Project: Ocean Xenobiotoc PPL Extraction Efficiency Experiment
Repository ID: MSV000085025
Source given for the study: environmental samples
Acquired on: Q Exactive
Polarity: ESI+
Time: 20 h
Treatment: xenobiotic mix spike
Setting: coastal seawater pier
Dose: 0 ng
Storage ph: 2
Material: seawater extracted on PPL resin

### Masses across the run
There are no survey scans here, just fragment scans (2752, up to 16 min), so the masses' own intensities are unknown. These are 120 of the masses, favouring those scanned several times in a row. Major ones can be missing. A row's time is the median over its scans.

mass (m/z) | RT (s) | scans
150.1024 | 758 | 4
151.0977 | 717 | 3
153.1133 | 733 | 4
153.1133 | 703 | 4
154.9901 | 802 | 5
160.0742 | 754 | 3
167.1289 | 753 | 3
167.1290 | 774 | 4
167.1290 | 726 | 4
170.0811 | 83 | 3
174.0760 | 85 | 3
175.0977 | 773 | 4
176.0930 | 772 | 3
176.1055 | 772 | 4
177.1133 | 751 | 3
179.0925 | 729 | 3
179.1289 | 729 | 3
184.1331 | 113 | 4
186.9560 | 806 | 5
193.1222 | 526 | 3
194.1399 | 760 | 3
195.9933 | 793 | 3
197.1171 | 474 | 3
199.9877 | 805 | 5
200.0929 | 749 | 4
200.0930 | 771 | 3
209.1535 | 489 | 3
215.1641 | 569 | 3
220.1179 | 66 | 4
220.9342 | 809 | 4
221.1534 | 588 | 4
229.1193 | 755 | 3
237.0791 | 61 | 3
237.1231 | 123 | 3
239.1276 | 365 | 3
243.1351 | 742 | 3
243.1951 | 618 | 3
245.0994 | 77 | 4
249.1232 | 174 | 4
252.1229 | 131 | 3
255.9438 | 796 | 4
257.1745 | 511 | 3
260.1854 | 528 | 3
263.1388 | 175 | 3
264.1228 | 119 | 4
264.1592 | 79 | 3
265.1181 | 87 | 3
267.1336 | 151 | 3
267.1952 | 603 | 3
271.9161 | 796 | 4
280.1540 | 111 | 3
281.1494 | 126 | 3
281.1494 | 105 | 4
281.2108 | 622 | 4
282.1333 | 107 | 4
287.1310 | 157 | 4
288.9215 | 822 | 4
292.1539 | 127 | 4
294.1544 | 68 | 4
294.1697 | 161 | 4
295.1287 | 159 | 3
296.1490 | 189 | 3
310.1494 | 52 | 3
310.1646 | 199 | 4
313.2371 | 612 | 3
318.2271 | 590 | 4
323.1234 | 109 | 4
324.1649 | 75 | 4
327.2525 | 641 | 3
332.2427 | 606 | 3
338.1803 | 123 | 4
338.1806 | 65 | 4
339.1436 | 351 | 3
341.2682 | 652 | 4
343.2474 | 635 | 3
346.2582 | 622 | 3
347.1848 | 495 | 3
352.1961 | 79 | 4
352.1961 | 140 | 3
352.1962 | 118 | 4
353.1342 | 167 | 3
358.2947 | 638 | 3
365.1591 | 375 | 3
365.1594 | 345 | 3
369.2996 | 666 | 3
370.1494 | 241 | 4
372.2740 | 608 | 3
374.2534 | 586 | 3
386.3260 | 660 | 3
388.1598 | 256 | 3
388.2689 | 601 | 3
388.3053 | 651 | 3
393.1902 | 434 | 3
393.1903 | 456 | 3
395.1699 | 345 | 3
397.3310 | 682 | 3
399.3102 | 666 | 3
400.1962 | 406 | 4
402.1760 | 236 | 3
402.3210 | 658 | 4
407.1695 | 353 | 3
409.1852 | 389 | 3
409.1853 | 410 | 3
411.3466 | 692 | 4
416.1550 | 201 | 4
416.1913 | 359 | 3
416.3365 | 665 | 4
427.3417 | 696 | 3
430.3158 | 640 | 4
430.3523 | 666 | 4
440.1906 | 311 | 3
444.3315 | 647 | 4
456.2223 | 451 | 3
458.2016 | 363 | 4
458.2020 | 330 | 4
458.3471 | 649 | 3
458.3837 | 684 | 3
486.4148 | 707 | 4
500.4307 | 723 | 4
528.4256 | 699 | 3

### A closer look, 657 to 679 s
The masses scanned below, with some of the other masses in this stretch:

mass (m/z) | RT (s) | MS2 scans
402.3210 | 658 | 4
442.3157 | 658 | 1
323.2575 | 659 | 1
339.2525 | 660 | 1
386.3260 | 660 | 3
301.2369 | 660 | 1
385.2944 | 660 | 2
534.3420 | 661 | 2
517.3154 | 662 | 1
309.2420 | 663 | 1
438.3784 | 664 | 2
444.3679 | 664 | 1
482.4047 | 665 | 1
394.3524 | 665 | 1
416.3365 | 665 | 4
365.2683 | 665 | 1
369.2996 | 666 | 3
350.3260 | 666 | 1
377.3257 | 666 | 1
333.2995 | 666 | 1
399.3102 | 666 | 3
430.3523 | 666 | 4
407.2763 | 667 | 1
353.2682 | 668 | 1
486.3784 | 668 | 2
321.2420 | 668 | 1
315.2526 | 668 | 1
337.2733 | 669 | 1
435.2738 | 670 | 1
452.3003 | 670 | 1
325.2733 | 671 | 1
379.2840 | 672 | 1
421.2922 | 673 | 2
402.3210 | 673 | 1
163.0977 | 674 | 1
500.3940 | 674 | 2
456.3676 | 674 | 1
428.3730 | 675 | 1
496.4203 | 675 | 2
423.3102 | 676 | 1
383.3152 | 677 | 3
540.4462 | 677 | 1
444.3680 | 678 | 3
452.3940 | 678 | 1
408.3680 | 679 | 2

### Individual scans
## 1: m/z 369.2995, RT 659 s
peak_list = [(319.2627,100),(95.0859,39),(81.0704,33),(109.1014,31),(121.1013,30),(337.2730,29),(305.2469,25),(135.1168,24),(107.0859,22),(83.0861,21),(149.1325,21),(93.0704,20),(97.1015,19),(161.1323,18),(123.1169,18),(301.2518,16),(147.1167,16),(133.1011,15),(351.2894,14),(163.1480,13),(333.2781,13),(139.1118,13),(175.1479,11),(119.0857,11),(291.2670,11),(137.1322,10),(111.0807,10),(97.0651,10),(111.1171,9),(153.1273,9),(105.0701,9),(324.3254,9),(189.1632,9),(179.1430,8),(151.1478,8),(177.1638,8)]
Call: Composition C22H41O4+; not identified further. (p = 1.00).
Peaks:
351.2894 = C22H39O3+ (loss of H2O)
179.1430 = C12H19O+ (loss of C10H22O3)
177.1638 = C13H21+ (loss of C9H20O4)
175.1479 = C13H19+
163.1480 = C12H19+
161.1323 = C12H17+
153.1273 = C10H17O+
151.1478 = C11H19+
149.1325 = C11H17+
147.1167 = C11H15+
139.1118 = C9H15O+
137.1322 = C10H17+
135.1168 = C10H15+
123.1169 = C9H15+
121.1013 = C9H13+
119.0857 = C9H11+
111.1171 = C8H15+
111.0807 = C7H11O+
109.1014 = C8H13+
107.0859 = C8H11+
105.0701 = C8H9+
97.1015 = C7H13+
97.0651 = C6H9O+
95.0859 = C7H11+
93.0704 = C7H9+
83.0861 = C6H11+
81.0704 = C6H9+

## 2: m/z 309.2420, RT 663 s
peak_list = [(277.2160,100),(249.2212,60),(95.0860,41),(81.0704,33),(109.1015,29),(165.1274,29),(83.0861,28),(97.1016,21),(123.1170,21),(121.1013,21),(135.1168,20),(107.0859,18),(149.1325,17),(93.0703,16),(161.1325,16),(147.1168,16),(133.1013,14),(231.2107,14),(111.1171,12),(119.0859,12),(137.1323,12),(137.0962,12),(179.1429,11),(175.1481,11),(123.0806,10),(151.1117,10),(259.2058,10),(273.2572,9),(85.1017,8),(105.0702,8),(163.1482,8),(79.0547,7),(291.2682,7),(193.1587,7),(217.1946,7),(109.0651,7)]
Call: Composition C19H33O3+; not identified further. (p = 0.99).
Peaks:
277.2160 = C18H29O2+ (loss of CH4O)
259.2058 = C18H27O+
249.2212 = C17H29O+ (loss of C2H4O2)
231.2107 = C17H27+ (loss of C2H6O3)
193.1587 = C13H21O+ (loss of C6H12O2)
179.1429 = C12H19O+ (loss of C7H14O2)
175.1481 = C13H19+ (loss of C6H14O3)
165.1274 = C11H17O+ (loss of C8H16O2)
163.1482 = C12H19+ (loss of C7H14O3)
161.1325 = C12H17+ (loss of C7H16O3)
151.1117 = C10H15O+ (loss of C9H18O2)
149.1325 = C11H17+ (loss of C8H16O3)
147.1168 = C11H15+ (loss of C8H18O3)
137.1323 = C10H17+ (loss of C9H16O3)
137.0962 = C9H13O+ (loss of C10H20O2)
135.1168 = C10H15+ (loss of C9H18O3)
123.1170 = C9H15+ (loss of C10H18O3)
123.0806 = C8H11O+ (loss of C11H22O2)
121.1013 = C9H13+ (loss of C10H20O3)
119.0859 = C9H11+ (loss of C10H22O3)
111.1171 = C8H15+ (loss of C11H18O3)
109.1015 = C8H13+
109.0651 = C7H9O+
107.0859 = C8H11+
105.0702 = C8H9+
97.1016 = C7H13+
95.0860 = C7H11+
93.0703 = C7H9+
85.1017 = C6H13+
83.0861 = C6H11+
81.0704 = C6H9+
79.0547 = C6H7+

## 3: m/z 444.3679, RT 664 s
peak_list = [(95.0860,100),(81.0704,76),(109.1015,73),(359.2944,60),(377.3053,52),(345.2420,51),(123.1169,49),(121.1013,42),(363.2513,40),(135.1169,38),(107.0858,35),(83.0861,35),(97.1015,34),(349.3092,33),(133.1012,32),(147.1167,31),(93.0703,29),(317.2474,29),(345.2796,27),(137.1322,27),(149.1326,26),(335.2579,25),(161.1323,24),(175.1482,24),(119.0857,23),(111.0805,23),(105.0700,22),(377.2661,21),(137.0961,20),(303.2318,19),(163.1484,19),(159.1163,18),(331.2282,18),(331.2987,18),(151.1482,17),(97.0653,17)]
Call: C25H50NO5+; most likely C25H46O5 as [M+NH4]+. No structure assigned. (p = 0.97).
Peaks:
377.3053 = C24H41O3+
345.2796 = C23H37O2+
175.1482 = C13H19+
163.1484 = C12H19+
161.1323 = C12H17+
159.1163 = C12H15+
151.1482 = C11H19+
149.1326 = C11H17+
147.1167 = C11H15+
137.1322 = C10H17+
137.0961 = C9H13O+
135.1169 = C10H15+
123.1169 = C9H15+
121.1013 = C9H13+
119.0857 = C9H11+
111.0805 = C7H11O+
109.1015 = C8H13+
107.0858 = C8H11+
105.0700 = C8H9+
97.1015 = C7H13+
97.0653 = C6H9O+
95.0860 = C7H11+
93.0703 = C7H9+
83.0861 = C6H11+
81.0704 = C6H9+

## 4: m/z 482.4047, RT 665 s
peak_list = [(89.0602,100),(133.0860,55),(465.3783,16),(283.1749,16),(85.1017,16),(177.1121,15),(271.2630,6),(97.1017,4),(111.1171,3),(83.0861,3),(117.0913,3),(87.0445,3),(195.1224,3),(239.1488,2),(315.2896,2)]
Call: C25H56NO7+; most likely C25H52O7 as [M+NH4]+. No structure assigned. (p = 0.99). Class: Organooxygen compounds.
Peaks:
97.1017 = C7H13+
85.1017 = C6H13+

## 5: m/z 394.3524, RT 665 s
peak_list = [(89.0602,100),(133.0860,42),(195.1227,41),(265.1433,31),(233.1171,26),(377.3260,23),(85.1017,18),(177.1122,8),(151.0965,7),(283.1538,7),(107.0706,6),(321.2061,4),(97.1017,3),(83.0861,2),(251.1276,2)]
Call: C21H48NO5+; most likely C21H44O5 as [M+NH4]+. No structure assigned. (p = 0.92).
Peaks:
195.1227 = C8H19O5+ (loss of C13H29N)
151.0965 = C6H15O4+
107.0706 = C4H11O3+
85.1017 = C6H13+
Candidates for C21H44O5 [M+NH4]+, with the chance of each:
13% 2-[2-[2-(2-tridecoxyethoxy)ethoxy]ethoxy]ethanol, CCCCCCCCCCCCCOCCOCCOCCOCCO
6% 2-[2-[2-(2-tridecan-7-yloxyethoxy)ethoxy]ethoxy]ethanol, CCCCCCC(CCCCCC)OCCOCCOCCOCCO
4% CCCCCCCCCCCC(C)OCCOCCOCCOCCO (in silico)
77% not listed

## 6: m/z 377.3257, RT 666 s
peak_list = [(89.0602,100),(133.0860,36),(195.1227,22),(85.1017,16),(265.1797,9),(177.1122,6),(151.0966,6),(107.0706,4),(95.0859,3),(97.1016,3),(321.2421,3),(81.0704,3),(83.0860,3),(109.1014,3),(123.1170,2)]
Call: Comes out with scan 5, and the two masses fit one molecule, C21H44O5, as [M+NH4]+ there and [M+H]+ here. Tentatively 2-[2-[2-(2-tridecoxyethoxy)ethoxy]ethoxy]ethanol, CCCCCCCCCCCCCOCCOCCOCCOCCO or a related isomer (C21H44O5, [M+H]+). (p = 0.62).
Peaks:
195.1227 = C8H19O5+ (loss of C13H26)
151.0966 = C6H15O4+
107.0706 = C4H11O3+
85.1017 = C6H13+

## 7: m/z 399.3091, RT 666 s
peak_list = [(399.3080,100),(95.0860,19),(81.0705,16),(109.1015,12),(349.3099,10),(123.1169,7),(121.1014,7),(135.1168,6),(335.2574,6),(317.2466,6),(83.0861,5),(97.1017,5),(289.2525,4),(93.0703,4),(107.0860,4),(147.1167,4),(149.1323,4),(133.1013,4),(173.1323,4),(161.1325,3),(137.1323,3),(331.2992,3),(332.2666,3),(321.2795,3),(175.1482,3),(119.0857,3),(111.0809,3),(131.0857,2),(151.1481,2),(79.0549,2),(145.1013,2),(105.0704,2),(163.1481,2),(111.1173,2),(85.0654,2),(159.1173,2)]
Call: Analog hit: MG 18:2 | [M+H]+ | delta +44.0262 | +C2H4O. (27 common, 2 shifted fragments) Ion C23H43O5+, neutral C23H42O5. The scaffold is a hypothesis.
Peaks:
399.3080 = C23H43O5+ precursor
289.2525 = C20H33O+
175.1482 = C13H19+
163.1481 = C12H19+
161.1325 = C12H17+
151.1481 = C11H19+
149.1323 = C11H17+
147.1167 = C11H15+
137.1323 = C10H17+
135.1168 = C10H15+
131.0857 = C10H11+
123.1169 = C9H15+
121.1014 = C9H13+
119.0857 = C9H11+
111.1173 = C8H15+
111.0809 = C7H11O+
109.1015 = C8H13+
107.0860 = C8H11+
105.0704 = C8H9+
97.1017 = C7H13+
95.0860 = C7H11+
93.0703 = C7H9+
83.0861 = C6H11+
81.0705 = C6H9+
79.0549 = C6H7+

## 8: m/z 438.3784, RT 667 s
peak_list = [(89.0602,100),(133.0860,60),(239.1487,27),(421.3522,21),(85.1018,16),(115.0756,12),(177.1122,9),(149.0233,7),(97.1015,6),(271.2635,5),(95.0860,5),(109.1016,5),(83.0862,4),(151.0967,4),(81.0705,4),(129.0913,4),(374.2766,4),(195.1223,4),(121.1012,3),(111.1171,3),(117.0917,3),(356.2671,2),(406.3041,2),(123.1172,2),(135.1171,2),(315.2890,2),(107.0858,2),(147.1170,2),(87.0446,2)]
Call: C23H52NO6+; most likely C23H48O6 as [M+NH4]+. No structure assigned. (p = 0.96).
Peaks:
239.1487 = C10H23O6+ (loss of C13H29N)
151.0967 = C6H15O4+
115.0756 = C6H11O2+
109.1016 = C8H13+
97.1015 = C7H13+
95.0860 = C7H11+
85.1018 = C6H13+
83.0862 = C6H11+

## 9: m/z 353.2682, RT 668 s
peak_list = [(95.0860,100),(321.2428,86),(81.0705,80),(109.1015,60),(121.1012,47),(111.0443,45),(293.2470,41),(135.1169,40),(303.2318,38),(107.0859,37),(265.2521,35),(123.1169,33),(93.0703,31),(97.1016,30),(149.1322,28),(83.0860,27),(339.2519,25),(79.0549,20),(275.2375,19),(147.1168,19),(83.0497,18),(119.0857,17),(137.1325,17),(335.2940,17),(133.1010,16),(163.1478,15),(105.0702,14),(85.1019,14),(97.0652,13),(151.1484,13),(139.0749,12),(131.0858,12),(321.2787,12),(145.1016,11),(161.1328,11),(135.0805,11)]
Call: Composition C21H37O4+; not identified further. (p = 1.00).
Peaks:
321.2428 = C20H33O3+ (loss of CH4O)
303.2318 = C20H31O2+
275.2375 = C19H31O+ (loss of C2H6O3)
163.1478 = C12H19+ (loss of C9H18O4)
161.1328 = C12H17+ (loss of C9H20O4)
151.1484 = C11H19+
149.1322 = C11H17+
147.1168 = C11H15+
145.1016 = C11H13+
139.0749 = C8H11O2+
137.1325 = C10H17+
135.1169 = C10H15+
135.0805 = C9H11O+
131.0858 = C10H11+
123.1169 = C9H15+
121.1012 = C9H13+
119.0857 = C9H11+
111.0443 = C6H7O2+
109.1015 = C8H13+
107.0859 = C8H11+
105.0702 = C8H9+
97.1016 = C7H13+
97.0652 = C6H9O+
95.0860 = C7H11+
93.0703 = C7H9+
85.1019 = C6H13+
83.0860 = C6H11+
83.0497 = C5H7O+
81.0705 = C6H9+
79.0549 = C6H7+

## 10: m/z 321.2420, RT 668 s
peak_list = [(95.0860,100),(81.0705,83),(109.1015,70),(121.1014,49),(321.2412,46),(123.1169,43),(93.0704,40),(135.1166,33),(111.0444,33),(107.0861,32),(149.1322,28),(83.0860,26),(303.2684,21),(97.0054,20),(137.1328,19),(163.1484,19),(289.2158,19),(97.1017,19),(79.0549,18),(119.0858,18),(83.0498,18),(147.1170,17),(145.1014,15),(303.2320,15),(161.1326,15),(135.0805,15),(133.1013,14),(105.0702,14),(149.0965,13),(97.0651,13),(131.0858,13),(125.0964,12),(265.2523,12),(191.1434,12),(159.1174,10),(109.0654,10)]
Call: Tentative composition C20H33O3+. Another ion of the same compound would help confirm this. (p = 0.86).
Peaks:
321.2412 = C20H33O3+ precursor
303.2320 = C20H31O2+ (loss of H2O)
191.1434 = C13H19O+ (loss of C7H14O2)
163.1484 = C12H19+ (loss of C8H14O3)
161.1326 = C12H17+ (loss of C8H16O3)
159.1174 = C12H15+ (loss of C8H18O3)
149.1322 = C11H17+ (loss of C9H16O3)
149.0965 = C10H13O+ (loss of C10H20O2)
147.1170 = C11H15+ (loss of C9H18O3)
145.1014 = C11H13+ (loss of C9H20O3)
137.1328 = C10H17+ (loss of C10H16O3)
135.1166 = C10H15+ (loss of C10H18O3)
135.0805 = C9H11O+ (loss of C11H22O2)
131.0858 = C10H11+ (loss of C10H22O3)
125.0964 = C8H13O+ (loss of C12H20O2)
123.1169 = C9H15+ (loss of C11H18O3)
121.1014 = C9H13+
119.0858 = C9H11+
111.0444 = C6H7O2+
109.1015 = C8H13+
109.0654 = C7H9O+
107.0861 = C8H11+
105.0702 = C8H9+
97.1017 = C7H13+
97.0651 = C6H9O+
95.0860 = C7H11+
93.0704 = C7H9+
83.0860 = C6H11+
83.0498 = C5H7O+
81.0705 = C6H9+
79.0549 = C6H7+

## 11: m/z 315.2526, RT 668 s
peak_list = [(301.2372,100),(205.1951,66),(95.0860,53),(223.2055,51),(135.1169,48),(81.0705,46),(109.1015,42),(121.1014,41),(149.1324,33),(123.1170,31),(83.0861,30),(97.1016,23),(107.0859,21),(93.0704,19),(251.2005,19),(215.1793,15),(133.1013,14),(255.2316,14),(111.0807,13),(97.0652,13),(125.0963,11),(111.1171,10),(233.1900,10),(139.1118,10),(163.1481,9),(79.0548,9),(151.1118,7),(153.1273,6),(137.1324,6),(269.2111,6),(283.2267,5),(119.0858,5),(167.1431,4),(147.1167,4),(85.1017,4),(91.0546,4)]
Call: C18H35O4+; most likely C18H34O4 as [M+H]+. No structure assigned. (p = 0.99).
Peaks:
283.2267 = C17H31O3+ (loss of CH4O)
269.2111 = C16H29O3+ (loss of C2H6O)
255.2316 = C16H31O2+ (loss of C2H4O2)
251.2005 = C16H27O2+
233.1900 = C16H25O+
223.2055 = C15H27O+ (loss of C3H8O3)
215.1793 = C16H23+
205.1951 = C15H25+
167.1431 = C11H19O+ (loss of C7H16O3)
163.1481 = C12H19+
153.1273 = C10H17O+ (loss of C8H18O3)
151.1118 = C10H15O+
149.1324 = C11H17+
147.1167 = C11H15+
139.1118 = C9H15O+ (loss of C9H20O3)
137.1324 = C10H17+ (loss of C8H18O4)
135.1169 = C10H15+
125.0963 = C8H13O+ (loss of C10H22O3)
123.1170 = C9H15+ (loss of C9H20O4)
121.1014 = C9H13+
119.0858 = C9H11+
111.1171 = C8H15+
111.0807 = C7H11O+
109.1015 = C8H13+
107.0859 = C8H11+
97.1016 = C7H13+
97.0652 = C6H9O+
95.0860 = C7H11+
93.0704 = C7H9+
91.0546 = C7H7+
85.1017 = C6H13+
83.0861 = C6H11+
81.0705 = C6H9+
79.0548 = C6H7+

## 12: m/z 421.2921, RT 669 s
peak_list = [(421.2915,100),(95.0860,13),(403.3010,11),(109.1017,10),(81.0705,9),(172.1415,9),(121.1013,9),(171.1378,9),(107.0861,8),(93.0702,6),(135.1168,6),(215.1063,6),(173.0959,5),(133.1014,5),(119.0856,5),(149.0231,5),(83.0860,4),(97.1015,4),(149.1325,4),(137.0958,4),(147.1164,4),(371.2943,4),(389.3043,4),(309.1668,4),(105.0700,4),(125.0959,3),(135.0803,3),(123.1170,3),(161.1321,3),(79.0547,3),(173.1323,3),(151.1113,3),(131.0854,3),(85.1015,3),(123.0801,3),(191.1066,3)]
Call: C23H42NaO5+; most likely C23H42O5 as [M+Na]+. No structure assigned. Another ion of the same compound would help confirm this. (p = 0.90).
Peaks:
421.2915 = C23H42NaO5+ precursor
191.1066 = C12H15O2+
173.1323 = C13H17+
173.0959 = C12H13O+
171.1378 = C10H19O2+
161.1321 = C12H17+
151.1113 = C10H15O+
149.1325 = C11H17+
147.1164 = C11H15+
137.0958 = C9H13O+
135.1168 = C10H15+
135.0803 = C9H11O+
131.0854 = C10H11+
125.0959 = C8H13O+
123.1170 = C9H15+
123.0801 = C8H11O+
121.1013 = C9H13+
119.0856 = C9H11+
109.1017 = C8H13+
107.0861 = C8H11+
105.0700 = C8H9+
97.1015 = C7H13+
95.0860 = C7H11+
93.0702 = C7H9+
85.1015 = C6H13+
83.0860 = C6H11+
81.0705 = C6H9+
79.0547 = C6H7+

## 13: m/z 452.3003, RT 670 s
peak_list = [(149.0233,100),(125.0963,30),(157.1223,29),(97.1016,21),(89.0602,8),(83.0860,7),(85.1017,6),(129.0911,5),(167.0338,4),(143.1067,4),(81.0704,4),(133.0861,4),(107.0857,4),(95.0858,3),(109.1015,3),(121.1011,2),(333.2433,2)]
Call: C25H42NO6+; most likely C25H38O6 as [M+NH4]+. No structure assigned. (p = 0.85).
Peaks:
167.0338 = C8H7O4+
157.1223 = C9H17O2+
149.0233 = C8H5O3+
143.1067 = C8H15O2+
129.0911 = C7H13O2+
125.0963 = C8H13O+
97.1016 = C7H13+
85.1017 = C6H13+
83.0860 = C6H11+

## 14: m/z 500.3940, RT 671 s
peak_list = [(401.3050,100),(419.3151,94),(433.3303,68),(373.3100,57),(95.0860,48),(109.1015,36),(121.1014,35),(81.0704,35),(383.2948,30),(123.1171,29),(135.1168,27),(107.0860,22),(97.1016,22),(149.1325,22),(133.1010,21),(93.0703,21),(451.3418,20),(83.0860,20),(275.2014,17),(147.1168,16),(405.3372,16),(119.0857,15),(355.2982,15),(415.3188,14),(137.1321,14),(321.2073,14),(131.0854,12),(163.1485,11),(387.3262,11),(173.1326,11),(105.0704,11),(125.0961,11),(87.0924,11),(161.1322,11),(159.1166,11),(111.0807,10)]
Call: C28H54NO6+; most likely C28H50O6 as [M+NH4]+. No structure assigned. (p = 0.99).
Peaks:
451.3418 = C27H47O5+
405.3372 = C26H45O3+
401.3050 = C26H41O3+
387.3262 = C26H43O2+
383.2948 = C26H39O2+
275.2014 = C18H27O2+
173.1326 = C13H17+
163.1485 = C12H19+
161.1322 = C12H17+
159.1166 = C12H15+
149.1325 = C11H17+
147.1168 = C11H15+
137.1321 = C10H17+
135.1168 = C10H15+
131.0854 = C10H11+
125.0961 = C8H13O+
123.1171 = C9H15+
121.1014 = C9H13+
119.0857 = C9H11+
111.0807 = C7H11O+
109.1015 = C8H13+
107.0860 = C8H11+
105.0704 = C8H9+
97.1016 = C7H13+
95.0860 = C7H11+
93.0703 = C7H9+
83.0860 = C6H11+
81.0704 = C6H9+

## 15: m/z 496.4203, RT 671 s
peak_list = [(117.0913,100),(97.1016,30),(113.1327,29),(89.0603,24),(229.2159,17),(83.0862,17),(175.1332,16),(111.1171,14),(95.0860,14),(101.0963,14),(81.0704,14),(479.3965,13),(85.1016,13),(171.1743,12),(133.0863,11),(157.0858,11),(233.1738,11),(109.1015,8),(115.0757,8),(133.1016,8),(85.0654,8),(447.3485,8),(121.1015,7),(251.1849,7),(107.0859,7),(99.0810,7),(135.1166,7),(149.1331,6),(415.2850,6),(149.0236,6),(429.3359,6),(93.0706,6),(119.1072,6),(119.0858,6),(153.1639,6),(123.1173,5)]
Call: C26H58NO7+; most likely C26H54O7 as [M+NH4]+. No structure assigned. (p = 0.93). Class: Organooxygen compounds.
Peaks:
479.3965 = C26H55O7+ (loss of NH3)
175.1332 = C9H19O3+
171.1743 = C11H23O+
157.0858 = C8H13O3+
153.1639 = C11H21+
149.1331 = C11H17+
135.1166 = C10H15+
123.1173 = C9H15+
121.1015 = C9H13+
119.1072 = C6H15O2+
119.0858 = C9H11+
117.0913 = C6H13O2+
115.0757 = C6H11O2+
113.1327 = C8H17+
111.1171 = C8H15+
109.1015 = C8H13+
107.0859 = C8H11+
101.0963 = C6H13O+
99.0810 = C6H11O+
97.1016 = C7H13+
95.0860 = C7H11+
93.0706 = C7H9+
85.1016 = C6H13+
85.0654 = C5H9O+
83.0862 = C6H11+
81.0704 = C6H9+
Candidates for C26H54O7 [M+NH4]+, with the chance of each:
14% CCCCCCCCOCC(C)OCC(C)OCC(C)OCC(C)OCC(C)OCC(C)O (in silico)
7% CCCCCCCCOC(C)COC(C)COC(C)COC(C)COC(C)COC(C)CO
79% not listed

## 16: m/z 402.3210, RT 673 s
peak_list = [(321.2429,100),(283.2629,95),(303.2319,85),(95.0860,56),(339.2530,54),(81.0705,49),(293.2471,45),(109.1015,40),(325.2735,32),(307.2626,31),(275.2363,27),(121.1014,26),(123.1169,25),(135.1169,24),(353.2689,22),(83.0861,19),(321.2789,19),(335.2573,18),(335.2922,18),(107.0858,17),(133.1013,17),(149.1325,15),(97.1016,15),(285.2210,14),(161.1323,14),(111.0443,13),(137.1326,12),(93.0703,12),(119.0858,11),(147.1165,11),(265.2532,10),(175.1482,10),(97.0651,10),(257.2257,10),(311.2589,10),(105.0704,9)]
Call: C22H44NO5+; most likely C22H40O5 as [M+NH4]+. No structure assigned. (p = 0.95).
Peaks:
353.2689 = C21H37O4+
339.2530 = C20H35O4+
321.2789 = C21H37O2+
321.2429 = C20H33O3+
311.2589 = C19H35O3+ (loss of C3H9NO2)
303.2319 = C20H31O2+
265.2532 = C18H33O+ (loss of C4H11NO4)
175.1482 = C13H19+
161.1323 = C12H17+
149.1325 = C11H17+
147.1165 = C11H15+
137.1326 = C10H17+
135.1169 = C10H15+
123.1169 = C9H15+
121.1014 = C9H13+
119.0858 = C9H11+
111.0443 = C6H7O2+
109.1015 = C8H13+
107.0858 = C8H11+
105.0704 = C8H9+
97.1016 = C7H13+
97.0651 = C6H9O+
95.0860 = C7H11+
93.0703 = C7H9+
83.0861 = C6H11+
81.0705 = C6H9+

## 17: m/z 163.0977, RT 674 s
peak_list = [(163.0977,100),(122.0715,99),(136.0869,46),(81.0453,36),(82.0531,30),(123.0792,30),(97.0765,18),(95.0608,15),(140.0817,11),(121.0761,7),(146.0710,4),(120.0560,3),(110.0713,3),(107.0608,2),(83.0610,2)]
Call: Composition C8H11N4+; not identified further. (p = 1.00).
Peaks:
163.0977 = C8H11N4+ precursor
146.0710 = C8H8N3+ (loss of NH3)
136.0869 = C7H10N3+ (loss of HCN)
123.0792 = C6H9N3+•
122.0715 = C6H8N3+ (loss of C2H3N)
121.0761 = C7H9N2+ (loss of CH2N2)
97.0765 = C5H9N2+ (loss of C3H2N2)
95.0608 = C5H7N2+ (loss of C3H4N2)
81.0453 = C4H5N2+ (loss of C4H6N2)

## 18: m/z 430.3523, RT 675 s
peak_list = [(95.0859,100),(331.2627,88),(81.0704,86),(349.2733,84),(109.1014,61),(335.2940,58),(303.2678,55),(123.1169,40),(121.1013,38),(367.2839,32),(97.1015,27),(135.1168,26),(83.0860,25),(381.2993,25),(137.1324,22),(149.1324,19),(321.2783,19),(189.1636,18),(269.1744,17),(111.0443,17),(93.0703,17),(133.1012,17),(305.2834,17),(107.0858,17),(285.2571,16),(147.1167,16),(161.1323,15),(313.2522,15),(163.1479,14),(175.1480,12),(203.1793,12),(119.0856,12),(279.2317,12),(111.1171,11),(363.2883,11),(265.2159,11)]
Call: C24H48NO5+; most likely C24H44O5 as [M+NH4]+. No structure assigned. (p = 0.98).
Peaks:
203.1793 = C15H23+
189.1636 = C14H21+
175.1480 = C13H19+
163.1479 = C12H19+
161.1323 = C12H17+
149.1324 = C11H17+
147.1167 = C11H15+
137.1324 = C10H17+
135.1168 = C10H15+
123.1169 = C9H15+
121.1013 = C9H13+
119.0856 = C9H11+
111.1171 = C8H15+
111.0443 = C6H7O2+
109.1014 = C8H13+
107.0858 = C8H11+
97.1015 = C7H13+
95.0859 = C7H11+
93.0703 = C7H9+
83.0860 = C6H11+
81.0704 = C6H9+

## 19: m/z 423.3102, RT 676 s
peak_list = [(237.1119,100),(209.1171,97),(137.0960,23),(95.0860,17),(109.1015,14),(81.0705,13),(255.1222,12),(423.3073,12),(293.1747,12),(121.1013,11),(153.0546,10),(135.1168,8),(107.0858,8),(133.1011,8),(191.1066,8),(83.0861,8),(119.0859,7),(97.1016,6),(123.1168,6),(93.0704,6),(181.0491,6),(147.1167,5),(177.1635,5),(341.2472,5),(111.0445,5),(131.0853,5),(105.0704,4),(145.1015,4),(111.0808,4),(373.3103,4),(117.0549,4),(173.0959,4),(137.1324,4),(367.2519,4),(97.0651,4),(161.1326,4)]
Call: C25H43O5+; most likely C25H42O5 as [M+H]+. No structure assigned. (p = 0.74).
Peaks:
423.3073 = C25H43O5+ precursor
293.1747 = C17H25O4+ (loss of C8H18O)
237.1119 = C13H17O4+ (loss of C12H26O)
209.1171 = C12H17O3+
191.1066 = C12H15O2+
181.0491 = C9H9O4+
177.1635 = C13H21+
173.0959 = C12H13O+
153.0546 = C8H9O3+
147.1167 = C11H15+
145.1015 = C11H13+
137.1324 = C10H17+
137.0960 = C9H13O+
135.1168 = C10H15+
131.0853 = C10H11+
123.1168 = C9H15+
121.1013 = C9H13+
119.0859 = C9H11+
117.0549 = C5H9O3+
111.0808 = C7H11O+
111.0445 = C6H7O2+
109.1015 = C8H13+
107.0858 = C8H11+
105.0704 = C8H9+
97.1016 = C7H13+
95.0860 = C7H11+
93.0704 = C7H9+
83.0861 = C6H11+
81.0705 = C6H9+

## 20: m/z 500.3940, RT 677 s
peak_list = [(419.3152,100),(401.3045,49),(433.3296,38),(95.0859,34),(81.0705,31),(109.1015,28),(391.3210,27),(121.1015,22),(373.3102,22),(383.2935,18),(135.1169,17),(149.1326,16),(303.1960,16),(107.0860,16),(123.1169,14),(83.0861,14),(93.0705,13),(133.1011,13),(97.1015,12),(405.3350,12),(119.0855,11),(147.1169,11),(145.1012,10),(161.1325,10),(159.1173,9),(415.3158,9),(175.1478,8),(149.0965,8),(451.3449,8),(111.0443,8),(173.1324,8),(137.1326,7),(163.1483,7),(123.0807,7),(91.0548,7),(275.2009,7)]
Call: C28H54NO6+; most likely C28H50O6 as [M+NH4]+. No structure assigned. (p = 1.00).
Peaks:
391.3210 = C25H43O3+
373.3102 = C25H41O2+
275.2009 = C18H27O2+
175.1478 = C13H19+
173.1324 = C13H17+
163.1483 = C12H19+
161.1325 = C12H17+
159.1173 = C12H15+
149.1326 = C11H17+
149.0965 = C10H13O+
147.1169 = C11H15+
145.1012 = C11H13+
137.1326 = C10H17+
135.1169 = C10H15+
123.1169 = C9H15+
123.0807 = C8H11O+
121.1015 = C9H13+
119.0855 = C9H11+
111.0443 = C6H7O2+
109.1015 = C8H13+
107.0860 = C8H11+
97.1015 = C7H13+
95.0859 = C7H11+
93.0705 = C7H9+
91.0548 = C7H7+
83.0861 = C6H11+
81.0705 = C6H9+

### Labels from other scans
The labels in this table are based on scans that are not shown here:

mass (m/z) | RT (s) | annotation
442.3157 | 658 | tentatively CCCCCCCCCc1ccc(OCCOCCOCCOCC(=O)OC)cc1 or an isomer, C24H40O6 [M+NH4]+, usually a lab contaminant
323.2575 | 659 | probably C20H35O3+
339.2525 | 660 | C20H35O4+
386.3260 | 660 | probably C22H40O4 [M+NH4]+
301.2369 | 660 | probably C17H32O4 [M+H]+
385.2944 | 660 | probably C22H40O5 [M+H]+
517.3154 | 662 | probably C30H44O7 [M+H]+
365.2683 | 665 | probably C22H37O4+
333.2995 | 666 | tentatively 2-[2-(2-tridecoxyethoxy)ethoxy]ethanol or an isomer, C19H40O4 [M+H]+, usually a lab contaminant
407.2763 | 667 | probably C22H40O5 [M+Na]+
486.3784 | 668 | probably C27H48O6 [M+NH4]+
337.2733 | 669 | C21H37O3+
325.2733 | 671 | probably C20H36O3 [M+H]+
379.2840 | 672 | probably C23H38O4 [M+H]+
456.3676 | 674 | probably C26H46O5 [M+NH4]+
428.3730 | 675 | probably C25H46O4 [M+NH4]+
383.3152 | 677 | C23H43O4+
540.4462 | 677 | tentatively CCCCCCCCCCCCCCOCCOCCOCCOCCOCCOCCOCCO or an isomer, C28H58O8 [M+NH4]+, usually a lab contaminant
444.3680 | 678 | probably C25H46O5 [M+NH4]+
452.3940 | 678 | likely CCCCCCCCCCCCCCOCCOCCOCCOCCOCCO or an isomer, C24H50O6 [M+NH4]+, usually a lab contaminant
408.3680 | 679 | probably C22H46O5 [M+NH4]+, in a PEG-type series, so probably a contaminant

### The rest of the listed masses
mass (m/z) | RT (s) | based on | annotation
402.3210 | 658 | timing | probably [M+NH4]+ of the molecule that gives 385.2944 (C22H40O5)
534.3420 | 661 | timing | probably [M+NH4]+ of the molecule that gives 517.3154 (C30H44O7)
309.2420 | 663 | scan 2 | C19H33O3+
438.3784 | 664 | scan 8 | probably C23H48O6 [M+NH4]+
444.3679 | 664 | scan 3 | probably C25H46O5 [M+NH4]+
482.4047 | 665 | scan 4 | probably C25H52O7 [M+NH4]+
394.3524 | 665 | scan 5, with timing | probably [M+NH4]+ of the molecule that gives 377.3257 (C21H44O5), usually a lab contaminant
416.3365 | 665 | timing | probably [M+NH4]+ of the molecule that gives 399.3102 (C23H42O5)
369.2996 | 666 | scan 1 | C22H41O4+
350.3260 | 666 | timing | probably [M+NH4]+ of the molecule that gives 333.2995 (tentatively 2-[2-(2-tridecoxyethoxy)ethoxy]ethanol or an isomer), usually a lab contaminant
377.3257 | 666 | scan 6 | tentatively 2-[2-[2-(2-tridecoxyethoxy)ethoxy]ethoxy]ethanol or an isomer, C21H44O5 [M+H]+, usually a lab contaminant
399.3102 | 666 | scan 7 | probably C23H42O5 [M+H]+
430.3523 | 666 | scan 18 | probably C24H44O5 [M+NH4]+
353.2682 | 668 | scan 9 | C21H37O4+
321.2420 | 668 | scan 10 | tentatively C20H33O3+
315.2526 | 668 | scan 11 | probably C18H34O4 [M+H]+
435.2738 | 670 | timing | probably [M+H]+ of the molecule that gives 452.3003 (C25H38O6)
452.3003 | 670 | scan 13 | probably C25H38O6 [M+NH4]+
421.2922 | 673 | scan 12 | probably C23H42O5 [M+Na]+
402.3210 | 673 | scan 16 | probably C22H40O5 [M+NH4]+
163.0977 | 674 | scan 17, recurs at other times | C8H11N4+ (perhaps background, or a peak's tail)
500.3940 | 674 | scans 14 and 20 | probably C28H50O6 [M+NH4]+
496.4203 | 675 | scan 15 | probably C26H54O7 [M+NH4]+, in a PEG-type series, so probably a contaminant
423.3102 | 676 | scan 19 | probably C25H42O5 [M+H]+

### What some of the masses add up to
- At 660 s, 2 masses probably come from one molecule, C22H40O5: 385.2944 [M+H]+ and 402.3210 [M+NH4]+.
- At 662 s, 2 masses probably come from one molecule, C30H44O7: 517.3154 [M+H]+ and 534.3420 [M+NH4]+.
- At 666 s, 2 masses probably come from one molecule, tentatively 2-[2-[2-(2-tridecoxyethoxy)ethoxy]ethoxy]ethanol or an isomer (C21H44O5), usually a lab contaminant: 377.3257 [M+H]+ and 394.3524 [M+NH4]+.
- At 666 s, 2 masses probably come from one molecule, tentatively 2-[2-(2-tridecoxyethoxy)ethoxy]ethanol or an isomer (C19H40O4), usually a lab contaminant: 333.2995 [M+H]+ and 350.3260 [M+NH4]+.
- At 666 s, 2 masses probably come from one molecule, C23H42O5: 399.3102 [M+H]+ and 416.3365 [M+NH4]+.
- At 670 s, 2 masses probably come from one molecule, C25H38O6: 452.3003 [M+NH4]+ and 435.2738 [M+H]+.